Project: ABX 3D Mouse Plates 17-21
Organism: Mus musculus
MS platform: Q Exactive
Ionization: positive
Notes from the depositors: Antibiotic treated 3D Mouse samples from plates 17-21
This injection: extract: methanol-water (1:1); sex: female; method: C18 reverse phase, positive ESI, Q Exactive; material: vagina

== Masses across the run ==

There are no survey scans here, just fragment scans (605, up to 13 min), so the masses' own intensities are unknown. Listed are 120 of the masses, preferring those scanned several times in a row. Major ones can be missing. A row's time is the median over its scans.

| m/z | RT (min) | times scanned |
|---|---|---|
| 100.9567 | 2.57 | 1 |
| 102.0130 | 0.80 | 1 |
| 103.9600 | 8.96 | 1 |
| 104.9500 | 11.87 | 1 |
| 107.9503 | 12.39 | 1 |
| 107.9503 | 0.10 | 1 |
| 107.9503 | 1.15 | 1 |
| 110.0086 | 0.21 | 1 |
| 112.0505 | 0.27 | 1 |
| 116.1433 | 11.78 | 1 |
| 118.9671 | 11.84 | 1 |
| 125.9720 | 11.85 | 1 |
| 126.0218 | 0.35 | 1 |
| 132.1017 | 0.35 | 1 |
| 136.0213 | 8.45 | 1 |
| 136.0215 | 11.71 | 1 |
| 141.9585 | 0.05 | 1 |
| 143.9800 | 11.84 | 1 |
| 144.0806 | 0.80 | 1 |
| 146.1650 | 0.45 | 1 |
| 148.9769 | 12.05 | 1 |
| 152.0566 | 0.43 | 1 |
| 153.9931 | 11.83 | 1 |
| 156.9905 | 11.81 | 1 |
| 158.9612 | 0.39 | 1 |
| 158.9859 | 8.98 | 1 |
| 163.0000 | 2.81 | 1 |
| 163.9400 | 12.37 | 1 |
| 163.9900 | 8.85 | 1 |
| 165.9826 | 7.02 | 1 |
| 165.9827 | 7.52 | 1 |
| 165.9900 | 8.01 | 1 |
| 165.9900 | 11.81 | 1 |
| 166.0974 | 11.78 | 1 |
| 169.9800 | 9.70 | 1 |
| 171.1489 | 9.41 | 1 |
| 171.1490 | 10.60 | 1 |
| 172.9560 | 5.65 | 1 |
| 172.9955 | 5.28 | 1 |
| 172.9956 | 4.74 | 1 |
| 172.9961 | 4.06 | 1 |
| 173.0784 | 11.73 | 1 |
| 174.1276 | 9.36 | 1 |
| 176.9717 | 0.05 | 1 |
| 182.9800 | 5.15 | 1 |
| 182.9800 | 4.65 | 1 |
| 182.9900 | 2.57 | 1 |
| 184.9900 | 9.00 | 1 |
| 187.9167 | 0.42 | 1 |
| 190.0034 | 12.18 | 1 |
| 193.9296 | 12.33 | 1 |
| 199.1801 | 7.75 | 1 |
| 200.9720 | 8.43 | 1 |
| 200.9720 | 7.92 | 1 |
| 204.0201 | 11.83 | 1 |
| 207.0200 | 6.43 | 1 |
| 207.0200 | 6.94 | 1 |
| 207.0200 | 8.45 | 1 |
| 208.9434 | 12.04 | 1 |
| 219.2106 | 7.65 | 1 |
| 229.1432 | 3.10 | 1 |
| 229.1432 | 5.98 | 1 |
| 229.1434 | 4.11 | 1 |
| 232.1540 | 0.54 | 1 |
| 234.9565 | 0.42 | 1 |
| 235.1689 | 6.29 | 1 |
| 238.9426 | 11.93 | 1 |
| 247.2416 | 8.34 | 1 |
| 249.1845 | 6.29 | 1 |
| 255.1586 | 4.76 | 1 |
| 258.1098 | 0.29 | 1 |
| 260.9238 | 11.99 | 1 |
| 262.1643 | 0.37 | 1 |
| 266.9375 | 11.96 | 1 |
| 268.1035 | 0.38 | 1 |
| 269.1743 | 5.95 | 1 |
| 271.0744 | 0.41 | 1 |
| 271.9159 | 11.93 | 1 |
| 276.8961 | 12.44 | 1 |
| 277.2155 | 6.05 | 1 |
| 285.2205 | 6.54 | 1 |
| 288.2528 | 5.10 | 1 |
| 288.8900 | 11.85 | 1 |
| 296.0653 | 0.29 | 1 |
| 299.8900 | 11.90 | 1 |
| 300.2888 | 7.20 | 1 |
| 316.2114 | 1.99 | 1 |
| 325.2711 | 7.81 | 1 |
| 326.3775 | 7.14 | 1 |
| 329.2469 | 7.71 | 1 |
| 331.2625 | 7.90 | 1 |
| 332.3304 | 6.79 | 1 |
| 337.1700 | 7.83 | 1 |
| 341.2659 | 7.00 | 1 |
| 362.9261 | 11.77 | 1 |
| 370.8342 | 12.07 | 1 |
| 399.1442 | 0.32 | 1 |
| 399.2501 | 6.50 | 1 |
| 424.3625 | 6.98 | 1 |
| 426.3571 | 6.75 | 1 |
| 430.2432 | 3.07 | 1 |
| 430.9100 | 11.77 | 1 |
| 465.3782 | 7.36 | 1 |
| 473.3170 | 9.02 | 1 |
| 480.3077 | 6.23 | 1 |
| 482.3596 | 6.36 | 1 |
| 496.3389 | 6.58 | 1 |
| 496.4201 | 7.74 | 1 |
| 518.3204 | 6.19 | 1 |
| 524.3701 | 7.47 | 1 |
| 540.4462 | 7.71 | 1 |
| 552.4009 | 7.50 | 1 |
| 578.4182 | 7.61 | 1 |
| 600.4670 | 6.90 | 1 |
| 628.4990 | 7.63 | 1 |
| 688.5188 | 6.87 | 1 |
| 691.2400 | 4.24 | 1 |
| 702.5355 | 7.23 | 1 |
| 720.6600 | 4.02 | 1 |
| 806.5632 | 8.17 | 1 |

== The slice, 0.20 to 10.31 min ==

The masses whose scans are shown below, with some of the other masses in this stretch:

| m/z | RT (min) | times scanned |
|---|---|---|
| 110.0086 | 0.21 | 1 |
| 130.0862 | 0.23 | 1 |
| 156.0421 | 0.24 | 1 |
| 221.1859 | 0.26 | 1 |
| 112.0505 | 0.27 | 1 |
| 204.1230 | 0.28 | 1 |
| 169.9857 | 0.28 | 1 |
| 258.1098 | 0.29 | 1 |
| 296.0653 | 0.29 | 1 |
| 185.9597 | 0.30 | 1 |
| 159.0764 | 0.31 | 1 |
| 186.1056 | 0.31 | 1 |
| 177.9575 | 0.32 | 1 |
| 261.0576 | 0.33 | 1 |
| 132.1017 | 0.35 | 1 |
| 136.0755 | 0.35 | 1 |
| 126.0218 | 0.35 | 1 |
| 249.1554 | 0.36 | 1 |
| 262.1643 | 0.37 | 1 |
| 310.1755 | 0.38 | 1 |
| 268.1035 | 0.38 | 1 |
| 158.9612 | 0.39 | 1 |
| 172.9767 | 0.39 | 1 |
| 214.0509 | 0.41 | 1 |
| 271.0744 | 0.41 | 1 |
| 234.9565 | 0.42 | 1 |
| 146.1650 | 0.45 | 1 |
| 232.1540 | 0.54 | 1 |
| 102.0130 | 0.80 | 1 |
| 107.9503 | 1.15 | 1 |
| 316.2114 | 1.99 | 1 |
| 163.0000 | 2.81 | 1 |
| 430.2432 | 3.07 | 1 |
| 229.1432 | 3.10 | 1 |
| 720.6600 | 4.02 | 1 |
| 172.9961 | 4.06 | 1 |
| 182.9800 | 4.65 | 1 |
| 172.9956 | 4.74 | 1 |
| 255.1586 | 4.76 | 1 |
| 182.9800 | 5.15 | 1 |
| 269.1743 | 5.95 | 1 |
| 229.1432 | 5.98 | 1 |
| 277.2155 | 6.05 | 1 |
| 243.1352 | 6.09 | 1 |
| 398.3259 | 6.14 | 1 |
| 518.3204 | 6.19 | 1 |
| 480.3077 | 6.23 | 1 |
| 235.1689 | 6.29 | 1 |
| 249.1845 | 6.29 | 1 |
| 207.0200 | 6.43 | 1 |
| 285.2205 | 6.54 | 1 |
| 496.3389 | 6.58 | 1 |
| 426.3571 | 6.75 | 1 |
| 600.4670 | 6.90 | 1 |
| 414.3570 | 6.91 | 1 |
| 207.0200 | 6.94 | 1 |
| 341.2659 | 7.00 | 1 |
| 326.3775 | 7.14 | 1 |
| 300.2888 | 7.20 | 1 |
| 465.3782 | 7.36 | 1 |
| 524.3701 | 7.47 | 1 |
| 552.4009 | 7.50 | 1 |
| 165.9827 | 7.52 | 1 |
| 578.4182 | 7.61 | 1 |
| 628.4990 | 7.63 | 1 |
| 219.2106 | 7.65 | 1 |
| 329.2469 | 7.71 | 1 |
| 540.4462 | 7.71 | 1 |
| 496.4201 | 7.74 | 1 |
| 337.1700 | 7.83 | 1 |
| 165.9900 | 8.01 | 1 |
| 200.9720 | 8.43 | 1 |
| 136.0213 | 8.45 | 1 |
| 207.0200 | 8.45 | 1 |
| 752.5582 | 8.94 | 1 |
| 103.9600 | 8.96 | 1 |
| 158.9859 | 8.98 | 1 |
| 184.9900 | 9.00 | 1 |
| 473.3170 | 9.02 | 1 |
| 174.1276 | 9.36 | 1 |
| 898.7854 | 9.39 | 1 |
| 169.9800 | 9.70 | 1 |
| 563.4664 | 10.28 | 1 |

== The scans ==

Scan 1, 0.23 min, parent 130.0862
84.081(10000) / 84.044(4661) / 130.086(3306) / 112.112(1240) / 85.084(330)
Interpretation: Composition C6H12NO2+; not identified further. Likely class: Carboxylic acids and derivatives.
Assigned peaks: 130.086 precursor | 84.081 C5H10N+ (CH2O2 lost) | 84.044 C4H6NO+ (C2H6O lost)

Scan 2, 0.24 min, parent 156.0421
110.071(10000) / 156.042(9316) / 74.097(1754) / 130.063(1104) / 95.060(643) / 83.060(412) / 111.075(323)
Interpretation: Reads as inorganic or metal-containing ion. This scan alone may not settle the call.

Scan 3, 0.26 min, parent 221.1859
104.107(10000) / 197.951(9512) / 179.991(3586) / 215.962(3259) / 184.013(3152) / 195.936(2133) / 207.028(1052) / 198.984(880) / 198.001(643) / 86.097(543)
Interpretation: Small ions: 104.107 C5H14NO+, 86.097 C5H12N+. Possible markers: 104.107 (choline).

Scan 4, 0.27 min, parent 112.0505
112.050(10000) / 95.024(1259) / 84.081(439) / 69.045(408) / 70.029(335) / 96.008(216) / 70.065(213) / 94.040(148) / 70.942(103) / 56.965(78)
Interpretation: [M+H]+ of C4H5N3O, probably Cytosine, N=c1ccnc(O)[nH]1. Likely class: Diazines.
Assigned peaks: 112.050 precursor | 95.024 C4H3N2O+ (NH3 lost) | 94.040 C4H4N3+ (H2O lost) | 70.029 C3H4NO+ (CH2N2 lost) | 69.045 C3H5N2+ (HNCO lost)
Candidates for C4H5N3O [M+H]+, with the chance of each: Cytosine, N=c1ccnc(O)[nH]1 (72%) | Isocytosine, Nc1nc(=O)cc[nH]1 (4%) | other (24%)

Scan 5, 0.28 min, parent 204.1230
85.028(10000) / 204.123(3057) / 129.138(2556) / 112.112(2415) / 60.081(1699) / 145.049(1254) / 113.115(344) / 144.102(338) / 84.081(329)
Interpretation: [M]+ of C9H18NO4; a weak lead is Acetylcarnitine, CC(=O)OC(CC(=O)O)C[N+](C)(C)C or something close to it.
Assigned peaks: 204.123 precursor | 145.049 C6H9O4+ (C3H9N lost) | 112.112 C7H14N+ (C2H4O4 lost) | 85.028 C4H5O2+ | 60.081 C3H10N+

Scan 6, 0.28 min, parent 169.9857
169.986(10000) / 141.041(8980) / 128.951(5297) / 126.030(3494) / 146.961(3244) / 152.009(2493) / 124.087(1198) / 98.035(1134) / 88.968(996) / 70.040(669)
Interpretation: Reads as inorganic or metal-containing ion. This scan alone may not settle the call.

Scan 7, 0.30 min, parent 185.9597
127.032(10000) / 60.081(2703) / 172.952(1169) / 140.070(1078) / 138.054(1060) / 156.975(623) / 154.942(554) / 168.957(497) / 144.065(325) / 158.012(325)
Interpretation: Not annotated.

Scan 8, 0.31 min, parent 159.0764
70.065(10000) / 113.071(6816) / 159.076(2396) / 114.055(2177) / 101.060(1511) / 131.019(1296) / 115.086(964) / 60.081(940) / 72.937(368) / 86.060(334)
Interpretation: Composition C6H11N2O3+; not identified further. Likely class: Carboxylic acids and derivatives.
Assigned peaks: 159.076 precursor | 115.086 C5H11N2O+ (CO2 lost) | 114.055 C5H8NO2+ (CH3NO lost) | 113.071 C5H9N2O+ (CH2O2 lost) | 101.060 C5H9O2+ (CH2N2O lost) | 70.065 C4H8N+ (C2H3NO3 lost) | 60.081 C3H10N+ (C3HNO3 lost)

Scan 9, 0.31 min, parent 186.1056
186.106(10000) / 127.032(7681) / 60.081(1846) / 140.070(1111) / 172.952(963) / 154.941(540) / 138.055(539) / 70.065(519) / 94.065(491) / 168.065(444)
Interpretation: Composition C8H16N3S+; not identified further. This scan alone may not settle the call.
Assigned peaks: 186.106 precursor | 127.032 C5H7N2S+ (C3H9N lost) | 94.065 C6H8N+ (C2H8N2S lost) | 70.065 C4H8N+ | 60.081 C3H10N+
Candidates for C8H16N3S [M]+, with the chance of each: C[N+](C)(C)CCc1csc(N)n1 (in silico) (6%) | C[N+](C)(C)CCSc1ncc[nH]1 (in silico) (5%) | other (89%)

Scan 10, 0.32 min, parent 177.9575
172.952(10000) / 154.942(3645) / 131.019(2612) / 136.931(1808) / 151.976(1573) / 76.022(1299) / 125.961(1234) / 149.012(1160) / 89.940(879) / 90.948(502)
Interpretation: Reads as inorganic or metal-containing ion.

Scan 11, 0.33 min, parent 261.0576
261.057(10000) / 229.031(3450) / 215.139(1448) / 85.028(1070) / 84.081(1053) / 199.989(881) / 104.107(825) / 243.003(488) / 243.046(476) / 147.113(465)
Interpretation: Neutral losses: CH4O to 229.031. Small ions: 85.028 C4H5O2+.

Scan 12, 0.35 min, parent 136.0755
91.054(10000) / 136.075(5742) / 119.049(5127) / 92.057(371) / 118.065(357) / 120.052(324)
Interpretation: Composition C8H10NO+; not identified further. Possibly formed in the source.
Assigned peaks: 136.075 precursor | 119.049 C8H7O+ (NH3 lost) | 91.054 C7H7+ (CH3NO lost)

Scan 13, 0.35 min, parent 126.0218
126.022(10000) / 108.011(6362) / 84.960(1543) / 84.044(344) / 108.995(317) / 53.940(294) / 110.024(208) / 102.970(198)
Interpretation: [M+H]+ of C2H7NO3S: Taurine, NCCS(=O)(=O)O. Likely class: Organic sulfonic acids and derivatives.
Assigned peaks: 126.022 precursor | 108.995 C2H5O3S+ (NH3 lost) | 108.011 C2H6NO2S+ (H2O lost)
Candidates for C2H7NO3S [M+H]+, with the chance of each: Taurine, NCCS(=O)(=O)O (95%) | other (5%)

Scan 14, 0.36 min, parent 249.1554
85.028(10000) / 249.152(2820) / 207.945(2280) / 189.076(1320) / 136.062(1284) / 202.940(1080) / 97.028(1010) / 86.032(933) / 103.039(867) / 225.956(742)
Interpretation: Small ions: 136.062 C5H6N5+, 97.028 C5H5O2+, 85.028 C4H5O2+. Tentative formulas, best first: C9H21N4O4+ 0.12.

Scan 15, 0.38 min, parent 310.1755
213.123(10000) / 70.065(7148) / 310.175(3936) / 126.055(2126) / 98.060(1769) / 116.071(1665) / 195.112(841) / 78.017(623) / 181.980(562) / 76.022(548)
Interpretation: Likely Pro-Pro-Pro, O=C(O)C1CCCN1C(=O)C1CCCN1C(=O)C1CCCN1 or a close isomer (C15H23N3O4, [M+H]+). Likely class: Polypeptides.
Assigned peaks: 310.175 precursor | 213.123 C10H17N2O3+ (C5H7NO lost) | 195.112 C10H15N2O2+ | 126.055 C6H8NO2+ | 116.071 C5H10NO2+ | 98.060 C5H8NO+ | 78.017 CH4NO3+ | 70.065 C4H8N+

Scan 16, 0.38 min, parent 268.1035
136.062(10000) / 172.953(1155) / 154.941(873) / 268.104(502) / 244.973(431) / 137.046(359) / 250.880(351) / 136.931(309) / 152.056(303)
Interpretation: [M+H]+ of C10H13N5O4, probably Adenosine, Nc1ncnc2c1ncn2C1OC(CO)C(O)C1O. Likely class: Purine nucleosides.
Assigned peaks: 268.104 precursor | 136.062 C5H6N5+ protonated adenine
Candidates for C10H13N5O4 [M+H]+, with the chance of each: Adenosine, Nc1ncnc2c1ncn2C1OC(CO)C(O)C1O (88%) | other (12%)

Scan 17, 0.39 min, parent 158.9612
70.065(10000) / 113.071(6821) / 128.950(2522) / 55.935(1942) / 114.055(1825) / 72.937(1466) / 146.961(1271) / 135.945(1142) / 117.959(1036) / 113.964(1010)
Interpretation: Reads as iron adduct ion (FeC3H5NO3+).

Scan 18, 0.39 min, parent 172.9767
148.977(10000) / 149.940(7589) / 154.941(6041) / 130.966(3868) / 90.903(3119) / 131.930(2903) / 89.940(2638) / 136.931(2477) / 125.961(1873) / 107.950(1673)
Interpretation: Reads as inorganic or metal-containing ion.

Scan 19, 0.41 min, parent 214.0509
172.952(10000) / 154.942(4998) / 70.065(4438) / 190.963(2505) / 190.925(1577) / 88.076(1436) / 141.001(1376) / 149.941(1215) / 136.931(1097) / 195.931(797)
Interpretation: Reads as inorganic or metal-containing ion.

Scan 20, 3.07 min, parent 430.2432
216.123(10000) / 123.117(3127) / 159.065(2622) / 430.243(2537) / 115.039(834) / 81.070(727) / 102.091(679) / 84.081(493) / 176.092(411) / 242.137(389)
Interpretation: Composition C21H36NO8+; not identified further. Likely class: Carboxylic acids and derivatives.
Assigned peaks: 430.243 precursor | 216.123 C10H18NO4+ | 176.092 C7H14NO4+ | 159.065 C7H11O4+ | 123.117 C9H15+ | 115.039 C5H7O3+ | 102.091 C5H12NO+ | 84.081 C5H10N+ | 81.070 C6H9+

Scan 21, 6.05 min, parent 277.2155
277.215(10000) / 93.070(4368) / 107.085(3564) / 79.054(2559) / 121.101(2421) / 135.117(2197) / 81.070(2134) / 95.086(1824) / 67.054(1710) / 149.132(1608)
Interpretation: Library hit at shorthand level: FA 18:3;O | C18H30O3 | [M+H-H2O]+. The places of the oxygens and of any double bond are not determined. (fatty acid).
Assigned peaks: 277.215 precursor | 149.132 C11H17+ | 135.117 C10H15+ | 121.101 C9H13+ | 107.085 C8H11+ | 95.086 C7H11+ | 93.070 C7H9+ | 81.070 C6H9+ | 79.054 C6H7+ | 67.054 C5H7+

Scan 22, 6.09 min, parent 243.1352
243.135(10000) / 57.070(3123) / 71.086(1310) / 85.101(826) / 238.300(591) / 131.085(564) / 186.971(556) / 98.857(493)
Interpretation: Composition C14H20NaO2+; not identified further. Another ion of the same compound would help confirm this.
Assigned peaks: 243.135 precursor | 131.085 C10H11+ | 85.101 C6H13+ | 71.086 C5H11+ | 57.070 C4H9+

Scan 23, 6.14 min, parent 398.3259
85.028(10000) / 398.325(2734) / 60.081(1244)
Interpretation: Composition C23H44NO4+; not identified further. Likely class: Fatty Acyls.
Assigned peaks: 398.325 precursor | 85.028 C4H5O2+ | 60.081 C3H10N+

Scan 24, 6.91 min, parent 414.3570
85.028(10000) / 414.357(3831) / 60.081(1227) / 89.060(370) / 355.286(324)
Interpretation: acylcarnitine; CAR 17:0; C24H47NO4; [M+H]+.
Assigned peaks: 414.357 precursor | 85.028 C4H5O2+ | 60.081 C3H10N+

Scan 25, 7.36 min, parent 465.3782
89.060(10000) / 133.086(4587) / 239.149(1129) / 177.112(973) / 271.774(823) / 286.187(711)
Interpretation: Ion C25H53O7+, likely [M+H]+ of C25H52O7; structure open. Likely class: Organooxygen compounds.
Assigned peaks: 239.149 C10H23O6+
Candidates for C25H52O7 [M+H]+, with the chance of each: CCCCCCCCCCCCCOCCOCCOCCOCCOCCOCCO (18%) | CCCCCCCCCCCC(C)OCCOCCOCCOCCOCCOCCO (in silico) (9%) | other (73%)

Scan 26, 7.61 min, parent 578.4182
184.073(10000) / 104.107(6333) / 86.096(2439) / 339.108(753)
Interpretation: Lipid LPC 22:1 (C30H60NO7P, [M+H]+); chains and positions are not fixed.
Assigned peaks: 184.073 C5H15NO4P+ | 104.107 C5H14NO+ | 86.096 C5H12N+

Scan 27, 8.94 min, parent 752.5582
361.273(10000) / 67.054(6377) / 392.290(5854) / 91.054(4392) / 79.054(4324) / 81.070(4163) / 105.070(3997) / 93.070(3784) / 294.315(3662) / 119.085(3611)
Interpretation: [M+H]+ of C43H78NO7P. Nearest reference: PE O-38:5; the fit is partial. Only the total of carbons and double bonds is known. (ether phosphatidylethanolamine).
Assigned peaks: 392.290 C24H40O4+• | 361.273 C23H37O3+ | 294.315 C20H40N+ | 119.085 C9H11+ | 105.070 C8H9+ | 93.070 C7H9+ | 91.054 C7H7+

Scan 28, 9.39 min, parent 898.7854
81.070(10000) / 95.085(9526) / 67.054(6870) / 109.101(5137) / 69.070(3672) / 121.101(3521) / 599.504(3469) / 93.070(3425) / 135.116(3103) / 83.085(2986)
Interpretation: Level 3: TG 54:5 | C57H100O6 | [M+NH4]+.
Assigned peaks: 599.504 C39H67O4+ | 135.116 C10H15+ | 121.101 C9H13+ | 109.101 C8H13+ | 95.085 C7H11+ | 93.070 C7H9+ | 83.085 C6H11+ | 81.070 C6H9+ | 69.070 C5H9+ | 67.054 C5H7+

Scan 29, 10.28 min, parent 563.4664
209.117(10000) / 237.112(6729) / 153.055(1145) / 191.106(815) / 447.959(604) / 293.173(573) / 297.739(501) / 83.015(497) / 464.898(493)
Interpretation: Ion C35H63O5+, likely [M+H]+ of C35H62O5; structure open.
Assigned peaks: 237.112 C13H17O4+ | 209.117 C12H17O3+ | 191.106 C12H15O2+ | 153.055 C8H9O3+

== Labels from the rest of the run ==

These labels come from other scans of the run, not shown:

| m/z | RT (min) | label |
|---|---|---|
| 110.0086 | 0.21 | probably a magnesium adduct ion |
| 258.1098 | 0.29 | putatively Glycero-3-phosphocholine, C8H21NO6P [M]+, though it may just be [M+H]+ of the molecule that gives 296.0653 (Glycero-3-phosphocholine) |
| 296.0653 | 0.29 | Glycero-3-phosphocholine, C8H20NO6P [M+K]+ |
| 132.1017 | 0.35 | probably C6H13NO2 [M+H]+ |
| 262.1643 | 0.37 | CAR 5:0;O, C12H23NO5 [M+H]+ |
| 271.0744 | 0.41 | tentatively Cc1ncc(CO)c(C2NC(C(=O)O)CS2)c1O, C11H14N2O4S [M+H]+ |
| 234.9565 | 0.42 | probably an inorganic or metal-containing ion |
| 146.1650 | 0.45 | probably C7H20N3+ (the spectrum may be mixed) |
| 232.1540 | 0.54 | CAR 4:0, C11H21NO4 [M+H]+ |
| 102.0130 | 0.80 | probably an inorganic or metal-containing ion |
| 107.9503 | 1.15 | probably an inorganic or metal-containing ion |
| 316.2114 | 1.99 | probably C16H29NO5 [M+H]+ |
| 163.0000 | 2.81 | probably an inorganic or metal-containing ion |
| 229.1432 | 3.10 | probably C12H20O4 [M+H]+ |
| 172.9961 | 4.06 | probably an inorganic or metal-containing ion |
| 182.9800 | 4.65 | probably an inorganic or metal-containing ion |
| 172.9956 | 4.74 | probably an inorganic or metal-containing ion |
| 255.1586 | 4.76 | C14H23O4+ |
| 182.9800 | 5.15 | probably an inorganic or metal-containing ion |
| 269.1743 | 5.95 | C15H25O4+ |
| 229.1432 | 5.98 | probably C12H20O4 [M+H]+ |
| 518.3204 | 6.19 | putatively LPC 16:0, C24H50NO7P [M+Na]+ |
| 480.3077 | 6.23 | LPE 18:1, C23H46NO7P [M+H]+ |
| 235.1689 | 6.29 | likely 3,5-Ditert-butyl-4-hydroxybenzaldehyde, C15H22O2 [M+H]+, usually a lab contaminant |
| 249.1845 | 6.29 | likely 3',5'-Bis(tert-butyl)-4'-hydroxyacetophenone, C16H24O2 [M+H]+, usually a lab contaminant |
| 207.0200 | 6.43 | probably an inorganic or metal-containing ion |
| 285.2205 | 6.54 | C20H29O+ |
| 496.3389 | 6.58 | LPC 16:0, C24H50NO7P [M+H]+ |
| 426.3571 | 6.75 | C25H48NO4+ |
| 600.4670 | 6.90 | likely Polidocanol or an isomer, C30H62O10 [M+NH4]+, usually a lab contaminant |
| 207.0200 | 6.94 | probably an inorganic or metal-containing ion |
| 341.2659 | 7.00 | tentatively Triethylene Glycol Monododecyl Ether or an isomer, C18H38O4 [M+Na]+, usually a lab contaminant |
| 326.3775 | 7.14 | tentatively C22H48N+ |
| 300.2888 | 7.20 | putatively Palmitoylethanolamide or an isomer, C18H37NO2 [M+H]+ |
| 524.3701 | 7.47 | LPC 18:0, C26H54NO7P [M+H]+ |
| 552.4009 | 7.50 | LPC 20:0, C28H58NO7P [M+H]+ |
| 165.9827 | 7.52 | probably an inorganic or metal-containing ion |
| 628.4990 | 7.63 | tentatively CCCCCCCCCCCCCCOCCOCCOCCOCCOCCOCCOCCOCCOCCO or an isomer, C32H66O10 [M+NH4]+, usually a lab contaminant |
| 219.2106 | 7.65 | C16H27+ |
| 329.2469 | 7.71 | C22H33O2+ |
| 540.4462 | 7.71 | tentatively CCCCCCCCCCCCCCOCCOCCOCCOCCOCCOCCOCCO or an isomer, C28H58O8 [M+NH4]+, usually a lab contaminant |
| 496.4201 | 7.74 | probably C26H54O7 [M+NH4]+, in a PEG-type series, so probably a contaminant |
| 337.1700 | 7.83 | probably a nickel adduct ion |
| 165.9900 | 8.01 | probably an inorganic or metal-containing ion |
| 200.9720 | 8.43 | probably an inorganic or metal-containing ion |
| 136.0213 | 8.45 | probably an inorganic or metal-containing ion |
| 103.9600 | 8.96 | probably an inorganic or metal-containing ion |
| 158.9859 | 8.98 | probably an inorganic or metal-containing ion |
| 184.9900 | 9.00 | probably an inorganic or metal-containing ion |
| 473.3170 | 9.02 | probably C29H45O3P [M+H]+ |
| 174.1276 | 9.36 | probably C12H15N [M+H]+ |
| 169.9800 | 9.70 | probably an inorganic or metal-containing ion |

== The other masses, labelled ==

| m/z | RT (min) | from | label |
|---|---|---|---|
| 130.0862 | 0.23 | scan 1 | C6H12NO2+ |
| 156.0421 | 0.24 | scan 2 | probably an inorganic or metal-containing ion |
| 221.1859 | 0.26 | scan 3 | unknown |
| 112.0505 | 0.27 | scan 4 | likely Cytosine, C4H5N3O [M+H]+ |
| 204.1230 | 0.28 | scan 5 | tentatively Acetylcarnitine or an isomer, C9H18NO4 [M]+ |
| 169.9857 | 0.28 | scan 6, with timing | probably [M+2Na-H]+ of the molecule that gives 126.0218 (Taurine) |
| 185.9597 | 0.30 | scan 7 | unknown |
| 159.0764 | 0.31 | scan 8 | C6H11N2O3+ |
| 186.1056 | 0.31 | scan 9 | probably C8H16N3S+ |
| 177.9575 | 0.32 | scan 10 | probably an inorganic or metal-containing ion |
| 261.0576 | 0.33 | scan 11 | unknown |
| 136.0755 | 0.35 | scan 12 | C8H10NO+ |
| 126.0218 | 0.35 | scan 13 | Taurine, C2H7NO3S [M+H]+ |
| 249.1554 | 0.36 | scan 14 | unknown |
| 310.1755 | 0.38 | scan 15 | likely Pro-Pro-Pro or an isomer, C15H23N3O4 [M+H]+ |
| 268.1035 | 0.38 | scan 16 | likely Adenosine, C10H13N5O4 [M+H]+ |
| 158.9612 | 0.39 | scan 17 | probably an iron adduct ion |
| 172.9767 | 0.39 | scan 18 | probably an inorganic or metal-containing ion |
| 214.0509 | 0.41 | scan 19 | probably an inorganic or metal-containing ion |
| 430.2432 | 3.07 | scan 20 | C21H36NO8+ |
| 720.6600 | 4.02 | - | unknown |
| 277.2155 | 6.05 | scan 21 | putatively FA 18:3;O, C18H30O3 [M+H-H2O]+ |
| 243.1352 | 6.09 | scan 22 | probably C14H20NaO2+ |
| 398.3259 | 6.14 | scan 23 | C23H44NO4+ |
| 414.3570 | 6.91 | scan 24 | CAR 17:0, C24H47NO4 [M+H]+ |
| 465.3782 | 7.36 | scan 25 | probably C25H52O7 [M+H]+ |
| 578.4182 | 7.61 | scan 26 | LPC 22:1, C30H60NO7P [M+H]+ |
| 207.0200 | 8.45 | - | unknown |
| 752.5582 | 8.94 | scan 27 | tentatively PE O-38:5 or an isomer, C43H78NO7P [M+H]+ |
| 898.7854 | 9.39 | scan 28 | TG 54:5, C57H100O6 [M+NH4]+ |
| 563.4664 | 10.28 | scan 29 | probably C35H62O5 [M+H]+ |

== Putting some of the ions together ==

- At 0.35 min, 2 masses probably come from one molecule, Taurine (C2H7NO3S): 126.0218 [M+H]+ and 169.9857 [M+2Na-H]+.